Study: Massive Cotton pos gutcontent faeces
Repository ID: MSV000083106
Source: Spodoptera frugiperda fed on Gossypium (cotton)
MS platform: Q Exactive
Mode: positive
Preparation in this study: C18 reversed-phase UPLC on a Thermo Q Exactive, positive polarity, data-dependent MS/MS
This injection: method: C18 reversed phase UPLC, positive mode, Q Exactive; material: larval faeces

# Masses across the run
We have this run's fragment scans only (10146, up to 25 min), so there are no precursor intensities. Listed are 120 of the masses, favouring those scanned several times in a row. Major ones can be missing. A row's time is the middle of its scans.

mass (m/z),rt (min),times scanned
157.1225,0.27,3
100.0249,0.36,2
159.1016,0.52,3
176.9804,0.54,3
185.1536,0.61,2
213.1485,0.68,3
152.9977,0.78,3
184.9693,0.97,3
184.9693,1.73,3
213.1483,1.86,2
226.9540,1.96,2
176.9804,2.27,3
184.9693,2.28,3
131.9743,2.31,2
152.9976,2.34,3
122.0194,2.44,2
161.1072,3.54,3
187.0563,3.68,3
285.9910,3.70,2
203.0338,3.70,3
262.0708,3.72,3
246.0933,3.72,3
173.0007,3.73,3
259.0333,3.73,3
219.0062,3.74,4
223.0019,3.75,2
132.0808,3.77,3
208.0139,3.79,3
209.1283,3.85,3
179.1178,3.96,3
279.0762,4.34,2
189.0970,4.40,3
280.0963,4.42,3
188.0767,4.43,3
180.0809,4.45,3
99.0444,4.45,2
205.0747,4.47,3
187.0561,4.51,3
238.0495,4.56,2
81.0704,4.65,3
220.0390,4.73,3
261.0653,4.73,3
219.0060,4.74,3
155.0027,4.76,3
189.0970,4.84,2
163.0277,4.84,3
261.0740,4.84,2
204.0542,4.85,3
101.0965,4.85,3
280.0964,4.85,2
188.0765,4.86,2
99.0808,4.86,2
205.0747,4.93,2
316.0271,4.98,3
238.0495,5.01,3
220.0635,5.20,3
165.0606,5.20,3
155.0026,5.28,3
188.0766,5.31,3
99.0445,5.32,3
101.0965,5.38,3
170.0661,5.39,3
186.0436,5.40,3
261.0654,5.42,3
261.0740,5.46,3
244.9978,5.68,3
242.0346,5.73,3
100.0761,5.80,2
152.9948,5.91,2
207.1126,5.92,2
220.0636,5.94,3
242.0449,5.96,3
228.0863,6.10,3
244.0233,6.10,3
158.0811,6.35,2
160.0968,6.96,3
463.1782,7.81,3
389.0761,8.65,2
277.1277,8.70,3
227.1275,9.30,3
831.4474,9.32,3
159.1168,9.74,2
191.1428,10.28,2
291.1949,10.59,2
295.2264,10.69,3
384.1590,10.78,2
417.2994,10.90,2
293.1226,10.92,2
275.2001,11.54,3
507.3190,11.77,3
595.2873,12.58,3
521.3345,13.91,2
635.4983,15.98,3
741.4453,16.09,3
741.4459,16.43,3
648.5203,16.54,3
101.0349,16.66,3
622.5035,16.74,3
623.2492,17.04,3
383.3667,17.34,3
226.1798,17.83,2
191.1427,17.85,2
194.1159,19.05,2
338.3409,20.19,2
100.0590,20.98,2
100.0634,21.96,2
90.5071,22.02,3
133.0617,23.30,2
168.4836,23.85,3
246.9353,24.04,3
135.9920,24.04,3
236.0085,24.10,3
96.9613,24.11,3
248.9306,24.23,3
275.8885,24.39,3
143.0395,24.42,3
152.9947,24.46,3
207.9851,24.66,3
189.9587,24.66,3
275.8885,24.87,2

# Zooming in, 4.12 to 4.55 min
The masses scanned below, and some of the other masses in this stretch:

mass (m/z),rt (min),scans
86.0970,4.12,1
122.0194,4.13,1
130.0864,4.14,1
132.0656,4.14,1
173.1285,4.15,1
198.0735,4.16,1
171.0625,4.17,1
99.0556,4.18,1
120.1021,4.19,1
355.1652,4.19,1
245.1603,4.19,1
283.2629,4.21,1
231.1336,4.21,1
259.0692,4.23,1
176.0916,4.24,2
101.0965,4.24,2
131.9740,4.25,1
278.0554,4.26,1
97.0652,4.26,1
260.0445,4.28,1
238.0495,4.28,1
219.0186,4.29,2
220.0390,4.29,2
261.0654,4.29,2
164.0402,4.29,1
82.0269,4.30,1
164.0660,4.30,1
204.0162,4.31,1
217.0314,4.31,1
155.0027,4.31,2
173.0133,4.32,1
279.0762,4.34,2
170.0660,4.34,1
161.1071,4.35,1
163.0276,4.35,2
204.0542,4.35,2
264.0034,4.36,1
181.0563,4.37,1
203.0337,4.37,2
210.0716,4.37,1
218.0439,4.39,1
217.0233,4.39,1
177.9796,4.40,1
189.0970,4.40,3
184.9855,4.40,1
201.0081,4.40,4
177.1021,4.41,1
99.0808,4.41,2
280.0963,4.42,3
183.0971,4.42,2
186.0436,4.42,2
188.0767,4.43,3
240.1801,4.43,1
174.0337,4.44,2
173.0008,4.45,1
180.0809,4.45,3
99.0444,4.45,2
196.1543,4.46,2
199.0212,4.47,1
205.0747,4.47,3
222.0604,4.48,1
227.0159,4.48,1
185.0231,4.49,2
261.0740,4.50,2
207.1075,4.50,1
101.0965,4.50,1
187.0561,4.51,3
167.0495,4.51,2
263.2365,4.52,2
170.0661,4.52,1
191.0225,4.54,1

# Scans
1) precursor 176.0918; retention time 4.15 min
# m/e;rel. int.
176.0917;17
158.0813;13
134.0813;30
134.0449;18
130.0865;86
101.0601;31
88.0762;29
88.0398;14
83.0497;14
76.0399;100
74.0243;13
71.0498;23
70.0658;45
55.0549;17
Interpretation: C7H14NO4+; most likely C7H13NO4 as [M+H]+. No structure assigned. Likely class: Carboxylic acids and derivatives.
Peak assignments:
- m/z 55.0549 C4H7+ (C3H7NO4 lost)
- m/z 70.0658 C4H8N+ (C3H6O4 lost)
- m/z 71.0498 C4H7O+ (C3H7NO3 lost)
- m/z 74.0243 C2H4NO2+ (C5H10O2 lost)
- m/z 76.0399 C2H6NO2+ (C5H8O2 lost)
- m/z 83.0497 C5H7O+ (C2H7NO3 lost)
- m/z 88.0398 C3H6NO2+ (C4H8O2 lost)
- m/z 88.0762 C4H10NO+ (C3H4O3 lost)
- m/z 101.0601 C5H9O2+ (C2H5NO2 lost)
- m/z 130.0865 C6H12NO2+ (CH2O2 lost)
- m/z 134.0449 C4H8NO4+ (C3H6 lost)
- m/z 134.0813 C5H12NO3+ (C2H2O lost)
- m/z 158.0813 C7H12NO3+ (H2O lost)
- m/z 176.0917 precursor

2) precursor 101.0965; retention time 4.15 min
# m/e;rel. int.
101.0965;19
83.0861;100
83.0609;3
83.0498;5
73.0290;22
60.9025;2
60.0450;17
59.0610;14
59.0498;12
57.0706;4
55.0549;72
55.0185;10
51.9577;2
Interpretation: C6H13O+; most likely C6H12O as [M+H]+. No structure assigned.
Peak assignments:
- m/z 55.0549 C4H7+ (C2H6O lost)
- m/z 57.0706 C4H9+ (C2H4O lost)
- m/z 59.0498 C3H7O+ (C3H6 lost)
- m/z 83.0861 C6H11+ (H2O lost)
- m/z 101.0965 precursor
Structure candidates for C6H12O [M+H]+, most likely first:
- Ethyl isopropyl ketone, CCC(=O)C(C)C: 12%
- Methyl isobutyl ketone, CC(=O)CC(C)C: 3%
- something else: 85%

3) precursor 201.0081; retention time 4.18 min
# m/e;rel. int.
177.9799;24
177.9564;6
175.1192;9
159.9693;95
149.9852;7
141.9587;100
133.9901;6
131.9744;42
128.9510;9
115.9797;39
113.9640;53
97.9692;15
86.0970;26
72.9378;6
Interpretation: Likely inorganic or metal-containing ion.

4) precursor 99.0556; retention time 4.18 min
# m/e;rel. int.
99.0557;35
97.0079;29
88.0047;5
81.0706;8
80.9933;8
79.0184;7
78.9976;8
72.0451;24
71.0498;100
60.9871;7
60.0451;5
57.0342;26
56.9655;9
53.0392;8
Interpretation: Ion formula probably C4H7N2O+. Possibly formed in the source.

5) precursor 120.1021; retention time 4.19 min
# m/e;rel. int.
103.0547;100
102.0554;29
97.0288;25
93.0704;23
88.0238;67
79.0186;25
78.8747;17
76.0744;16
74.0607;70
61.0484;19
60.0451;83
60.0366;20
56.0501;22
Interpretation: Ion formula probably C5H14NO2+. This spectrum alone may not be enough to confirm it.

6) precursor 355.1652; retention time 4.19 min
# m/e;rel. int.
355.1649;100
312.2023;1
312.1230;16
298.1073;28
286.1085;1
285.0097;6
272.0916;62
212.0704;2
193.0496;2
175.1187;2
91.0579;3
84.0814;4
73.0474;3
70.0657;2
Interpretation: C20H23N2O4+; most likely C20H22N2O4 as [M+H]+. No structure assigned.
Peak assignments:
- m/z 84.0814 C5H10N+
- m/z 272.0916 C15H14NO4+ (C5H9N lost)
- m/z 298.1073 C17H16NO4+ (C3H7N lost)
- m/z 312.1230 C18H18NO4+ (C2H5N lost)
- m/z 355.1649 precursor

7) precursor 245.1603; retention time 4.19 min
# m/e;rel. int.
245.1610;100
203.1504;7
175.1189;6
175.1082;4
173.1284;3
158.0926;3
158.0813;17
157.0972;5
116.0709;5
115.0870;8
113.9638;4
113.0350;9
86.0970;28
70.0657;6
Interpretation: Ion formula probably C10H21N4O3+. Likely class: Carboxylic acids and derivatives.
Peak assignments:
- m/z 70.0657 C4H8N+ (C6H13N3O3 lost)
- m/z 86.0970 C5H12N+ (C5H9N3O3 lost)
- m/z 113.0350 C4H5N2O2+ (C6H16N2O lost)
- m/z 115.0870 C5H11N2O+ (C5H10N2O2 lost)
- m/z 116.0709 C5H10NO2+ (C5H11N3O lost)
- m/z 157.0972 C7H13N2O2+ (C3H8N2O lost)
- m/z 158.0813 C7H12NO3+ (C3H9N3 lost)
- m/z 158.0926 C6H12N3O2+ (C4H9NO lost)
- m/z 173.1284 C8H17N2O2+ (C2H4N2O lost)
- m/z 175.1082 C7H15N2O3+ (C3H6N2 lost)
- m/z 175.1189 C6H15N4O2+ (C4H6O lost)
- m/z 203.1504 C8H19N4O2+ (C2H2O lost)
- m/z 245.1610 precursor

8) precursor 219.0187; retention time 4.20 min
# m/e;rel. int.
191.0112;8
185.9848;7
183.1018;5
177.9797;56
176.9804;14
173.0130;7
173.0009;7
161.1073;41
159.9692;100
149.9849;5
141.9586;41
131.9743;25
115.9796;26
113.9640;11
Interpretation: Likely inorganic or metal-containing ion.

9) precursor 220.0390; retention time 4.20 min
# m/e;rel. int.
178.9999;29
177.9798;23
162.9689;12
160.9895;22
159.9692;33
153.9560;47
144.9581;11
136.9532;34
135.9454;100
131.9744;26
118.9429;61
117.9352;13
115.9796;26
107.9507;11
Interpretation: Likely inorganic or metal-containing ion.

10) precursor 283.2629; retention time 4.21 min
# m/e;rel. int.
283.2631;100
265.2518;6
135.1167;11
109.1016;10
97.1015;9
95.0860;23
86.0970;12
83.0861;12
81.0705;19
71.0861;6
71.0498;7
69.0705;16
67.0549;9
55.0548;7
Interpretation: Fragments with one fitting formula: 109.1016 C8H13+, 97.1015 C7H13+, 95.0860 C7H11+, 83.0861 C6H11+, 81.0705 C6H9+, 71.0861 C5H11+, 71.0498 C4H7O+, 69.0705 C5H9+, 67.0549 C5H7+, 55.0548 C4H7+.

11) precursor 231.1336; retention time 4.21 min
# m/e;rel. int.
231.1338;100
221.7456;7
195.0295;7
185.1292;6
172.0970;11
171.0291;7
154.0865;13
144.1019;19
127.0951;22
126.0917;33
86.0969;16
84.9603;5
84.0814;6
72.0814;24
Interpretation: Ion formula probably C10H19N2O4+.
Peak assignments:
- m/z 72.0814 C4H10N+ (C6H9NO4 lost)
- m/z 84.0814 C5H10N+ (C5H9NO4 lost)
- m/z 86.0969 C5H12N+ (C5H7NO4 lost)
- m/z 126.0917 C7H12NO+ (C3H7NO3 lost)
- m/z 144.1019 C7H14NO2+ (C3H5NO2 lost)
- m/z 154.0865 C8H12NO2+ (C2H7NO2 lost)
- m/z 172.0970 C8H14NO3+ (C2H5NO lost)
- m/z 185.1292 C9H17N2O2+ (CH2O2 lost)
- m/z 231.1338 precursor

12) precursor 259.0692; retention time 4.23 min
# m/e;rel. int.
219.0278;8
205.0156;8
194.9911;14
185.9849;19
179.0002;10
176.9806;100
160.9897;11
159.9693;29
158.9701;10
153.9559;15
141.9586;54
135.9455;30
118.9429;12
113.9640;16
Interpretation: Likely metal adduct ion.

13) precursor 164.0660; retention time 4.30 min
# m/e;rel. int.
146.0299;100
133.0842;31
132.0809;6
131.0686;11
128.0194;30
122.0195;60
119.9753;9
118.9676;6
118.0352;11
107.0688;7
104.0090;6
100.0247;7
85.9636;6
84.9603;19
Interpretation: Mass differences fit C3H6 to 122.0195.

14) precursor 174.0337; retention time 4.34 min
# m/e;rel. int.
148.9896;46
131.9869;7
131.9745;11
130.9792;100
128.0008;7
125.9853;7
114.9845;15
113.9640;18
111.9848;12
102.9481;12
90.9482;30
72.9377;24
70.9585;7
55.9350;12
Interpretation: Likely inorganic or metal-containing ion.

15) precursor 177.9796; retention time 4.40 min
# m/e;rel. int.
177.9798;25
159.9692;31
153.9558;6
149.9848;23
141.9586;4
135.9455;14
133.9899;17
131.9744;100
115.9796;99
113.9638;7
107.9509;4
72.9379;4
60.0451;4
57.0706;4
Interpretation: Likely inorganic or metal-containing ion.

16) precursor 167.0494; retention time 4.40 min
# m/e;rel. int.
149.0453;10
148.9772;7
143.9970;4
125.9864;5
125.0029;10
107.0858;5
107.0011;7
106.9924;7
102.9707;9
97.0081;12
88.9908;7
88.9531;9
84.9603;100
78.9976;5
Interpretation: Reads as calcium adduct ion (CaC6H11N2O+).

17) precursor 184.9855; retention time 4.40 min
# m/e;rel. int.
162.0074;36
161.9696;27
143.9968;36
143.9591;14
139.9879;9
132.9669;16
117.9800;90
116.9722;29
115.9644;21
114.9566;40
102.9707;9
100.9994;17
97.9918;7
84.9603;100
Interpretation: Likely inorganic or metal-containing ion.

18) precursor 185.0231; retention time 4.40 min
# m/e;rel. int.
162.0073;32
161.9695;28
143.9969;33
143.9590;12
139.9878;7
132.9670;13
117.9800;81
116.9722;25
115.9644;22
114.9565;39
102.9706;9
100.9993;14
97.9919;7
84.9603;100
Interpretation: Likely inorganic or metal-containing ion.

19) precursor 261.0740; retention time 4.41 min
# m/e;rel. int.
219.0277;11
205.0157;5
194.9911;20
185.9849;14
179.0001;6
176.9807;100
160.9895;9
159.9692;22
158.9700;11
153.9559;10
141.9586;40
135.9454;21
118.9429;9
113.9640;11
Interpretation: Reads as iron adduct ion (FeC6H20N3O3Na+).

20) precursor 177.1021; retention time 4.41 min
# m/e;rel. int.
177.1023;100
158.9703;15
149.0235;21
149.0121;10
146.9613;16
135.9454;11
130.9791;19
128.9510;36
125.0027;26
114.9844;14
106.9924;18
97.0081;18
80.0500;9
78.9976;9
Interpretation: Ion formula probably C10H13N2O+.

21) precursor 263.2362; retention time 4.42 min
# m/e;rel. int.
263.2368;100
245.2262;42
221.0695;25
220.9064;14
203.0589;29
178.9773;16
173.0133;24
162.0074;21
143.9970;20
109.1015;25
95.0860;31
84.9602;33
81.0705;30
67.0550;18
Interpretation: Composition C18H31O+; not identified further.
Peak assignments:
- m/z 67.0550 C5H7+ (C13H24O lost)
- m/z 81.0705 C6H9+ (C12H22O lost)
- m/z 95.0860 C7H11+ (C11H20O lost)
- m/z 109.1015 C8H13+ (C10H18O lost)
- m/z 245.2262 C18H29+ (H2O lost)
- m/z 263.2368 precursor

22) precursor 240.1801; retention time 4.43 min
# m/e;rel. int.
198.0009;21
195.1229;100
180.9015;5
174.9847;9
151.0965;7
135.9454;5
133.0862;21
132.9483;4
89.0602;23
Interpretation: Tentatively 3,6,9,12-Tetraoxatetradecan-1-ol, CCOCCOCCOCCOCCO or a related isomer (C10H22O5, [M+NH4]+). Likely class: Organooxygen compounds.
Peak assignments:
- m/z 89.0602 C4H9O2+
- m/z 151.0965 C6H15O4+ (C4H11NO lost)
- m/z 195.1229 C8H19O5+ (C2H7N lost)
Structure candidates for C10H22O5 [M+NH4]+, most likely first:
- 3,6,9,12-Tetraoxatetradecan-1-ol, CCOCCOCCOCCOCCO: 41%
- something else: 59%

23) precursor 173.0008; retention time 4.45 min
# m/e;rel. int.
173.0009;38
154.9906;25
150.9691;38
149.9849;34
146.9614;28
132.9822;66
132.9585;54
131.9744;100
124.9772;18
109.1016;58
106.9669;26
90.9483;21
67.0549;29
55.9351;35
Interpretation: Likely inorganic or metal-containing ion.

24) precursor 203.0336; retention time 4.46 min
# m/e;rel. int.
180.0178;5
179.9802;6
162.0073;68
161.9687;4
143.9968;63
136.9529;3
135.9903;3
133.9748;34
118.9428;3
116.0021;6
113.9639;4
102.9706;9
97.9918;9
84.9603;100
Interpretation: Reads as calcium adduct ion (CaC5H11N2O4+).

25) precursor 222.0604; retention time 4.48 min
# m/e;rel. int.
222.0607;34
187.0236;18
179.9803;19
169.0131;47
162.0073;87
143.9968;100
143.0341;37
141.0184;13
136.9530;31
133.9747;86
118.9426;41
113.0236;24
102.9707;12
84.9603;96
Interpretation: Ion formula probably C7H12NO7+. This spectrum alone may not be enough to confirm it. Much of the strong signal is not assigned to this ion.

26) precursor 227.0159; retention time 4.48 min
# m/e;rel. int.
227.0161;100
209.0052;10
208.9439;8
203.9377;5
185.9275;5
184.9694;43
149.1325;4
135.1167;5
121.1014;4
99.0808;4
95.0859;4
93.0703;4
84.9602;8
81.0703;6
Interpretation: Ion formula probably C9H14Cl3+.
Peak assignments:
- m/z 81.0703 C6H9+ (C3H5Cl3 lost)
- m/z 84.9602 CH3Cl2+ (C8H11Cl lost)
- m/z 95.0859 C7H11+ (C2H3Cl3 lost)
- m/z 184.9694 C6H8Cl3+ (C3H6 lost)
- m/z 227.0161 precursor

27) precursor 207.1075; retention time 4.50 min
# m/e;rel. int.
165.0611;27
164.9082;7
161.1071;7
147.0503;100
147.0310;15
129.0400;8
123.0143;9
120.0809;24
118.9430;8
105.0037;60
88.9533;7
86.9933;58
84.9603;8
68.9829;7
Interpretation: Mass differences fit C3H6 to 165.0611.

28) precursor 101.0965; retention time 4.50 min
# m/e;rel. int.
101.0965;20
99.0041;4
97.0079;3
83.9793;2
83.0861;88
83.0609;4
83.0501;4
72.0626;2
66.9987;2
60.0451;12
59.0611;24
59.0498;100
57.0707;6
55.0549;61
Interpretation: C6H13O+; most likely C6H12O as [M+H]+. No structure assigned.
Peak assignments:
- m/z 55.0549 C4H7+ (C2H6O lost)
- m/z 57.0707 C4H9+ (C2H4O lost)
- m/z 59.0498 C3H7O+ (C3H6 lost)
- m/z 83.0861 C6H11+ (H2O lost)
- m/z 101.0965 precursor
Structure candidates for C6H12O [M+H]+, most likely first:
- Ethyl isopropyl ketone, CCC(=O)C(C)C: 12%
- Methyl isobutyl ketone, CC(=O)CC(C)C: 3%
- something else: 85%

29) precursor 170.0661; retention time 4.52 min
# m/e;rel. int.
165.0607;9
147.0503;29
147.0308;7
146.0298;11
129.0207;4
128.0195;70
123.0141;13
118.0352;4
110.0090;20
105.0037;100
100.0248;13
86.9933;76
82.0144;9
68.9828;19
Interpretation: Reads as magnesium adduct ion (MgC6H12NO3+).

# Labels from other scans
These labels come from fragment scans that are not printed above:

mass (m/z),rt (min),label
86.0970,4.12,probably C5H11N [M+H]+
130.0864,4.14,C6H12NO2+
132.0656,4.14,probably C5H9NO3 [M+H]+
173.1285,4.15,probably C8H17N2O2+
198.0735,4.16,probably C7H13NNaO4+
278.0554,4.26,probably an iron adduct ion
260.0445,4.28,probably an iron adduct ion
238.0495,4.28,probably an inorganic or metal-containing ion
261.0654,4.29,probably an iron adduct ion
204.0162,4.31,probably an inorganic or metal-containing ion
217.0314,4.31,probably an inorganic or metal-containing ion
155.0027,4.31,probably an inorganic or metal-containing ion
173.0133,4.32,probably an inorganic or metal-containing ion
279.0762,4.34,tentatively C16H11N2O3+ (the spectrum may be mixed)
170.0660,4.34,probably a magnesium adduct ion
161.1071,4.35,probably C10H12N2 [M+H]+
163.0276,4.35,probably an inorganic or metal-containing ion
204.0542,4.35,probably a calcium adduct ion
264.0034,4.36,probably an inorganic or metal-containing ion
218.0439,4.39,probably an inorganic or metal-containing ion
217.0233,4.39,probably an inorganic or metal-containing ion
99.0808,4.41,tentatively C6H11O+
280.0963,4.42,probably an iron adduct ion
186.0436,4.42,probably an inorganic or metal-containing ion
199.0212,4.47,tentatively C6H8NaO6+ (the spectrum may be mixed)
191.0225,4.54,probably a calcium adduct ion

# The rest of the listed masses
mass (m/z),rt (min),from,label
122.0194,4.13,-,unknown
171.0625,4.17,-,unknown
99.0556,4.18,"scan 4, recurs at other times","tentatively C4H7N2O+ (perhaps background, or a peak's tail)"
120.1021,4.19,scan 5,tentatively C5H14NO2+
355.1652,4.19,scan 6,probably C20H22N2O4 [M+H]+
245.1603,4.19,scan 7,tentatively C10H21N4O3+
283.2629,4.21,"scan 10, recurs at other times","unknown (perhaps background, or a peak's tail)"
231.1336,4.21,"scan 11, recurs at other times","tentatively C10H19N2O4+ (perhaps background, or a peak's tail)"
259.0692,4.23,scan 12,probably a metal adduct ion
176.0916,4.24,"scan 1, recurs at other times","probably C7H13NO4 [M+H]+ (perhaps background, or a peak's tail)"
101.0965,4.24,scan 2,probably C6H12O [M+H]+
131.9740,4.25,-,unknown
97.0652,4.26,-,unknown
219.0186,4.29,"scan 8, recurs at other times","probably an inorganic or metal-containing ion (perhaps background, or a peak's tail)"
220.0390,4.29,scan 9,probably an inorganic or metal-containing ion
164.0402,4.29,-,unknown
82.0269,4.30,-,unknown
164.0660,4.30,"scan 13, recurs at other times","unknown (perhaps background, or a peak's tail)"
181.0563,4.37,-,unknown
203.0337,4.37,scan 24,probably a calcium adduct ion
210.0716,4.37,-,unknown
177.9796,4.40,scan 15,probably an inorganic or metal-containing ion
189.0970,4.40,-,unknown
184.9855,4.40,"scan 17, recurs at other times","probably an inorganic or metal-containing ion (perhaps background, or a peak's tail)"
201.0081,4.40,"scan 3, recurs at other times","probably an inorganic or metal-containing ion (perhaps background, or a peak's tail)"
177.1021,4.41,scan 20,tentatively C10H13N2O+
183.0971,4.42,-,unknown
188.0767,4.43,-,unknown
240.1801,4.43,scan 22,"tentatively 3,6,9,12-Tetraoxatetradecan-1-ol or an isomer, C10H22O5 [M+NH4]+, usually a lab contaminant"
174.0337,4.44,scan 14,probably an inorganic or metal-containing ion
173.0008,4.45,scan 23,probably an inorganic or metal-containing ion
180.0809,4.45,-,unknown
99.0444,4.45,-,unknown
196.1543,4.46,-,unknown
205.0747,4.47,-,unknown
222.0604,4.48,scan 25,tentatively C7H12NO7+ (the spectrum may be mixed)
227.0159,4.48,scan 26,tentatively C9H14Cl3+
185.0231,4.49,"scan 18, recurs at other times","probably an inorganic or metal-containing ion (perhaps background, or a peak's tail)"
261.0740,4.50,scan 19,probably an iron adduct ion
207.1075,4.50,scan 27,unknown
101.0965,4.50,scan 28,probably C6H12O [M+H]+
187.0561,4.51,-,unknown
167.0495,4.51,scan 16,probably a calcium adduct ion
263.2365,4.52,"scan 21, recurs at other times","C18H31O+ (perhaps background, or a peak's tail)"
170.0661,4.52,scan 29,probably a magnesium adduct ion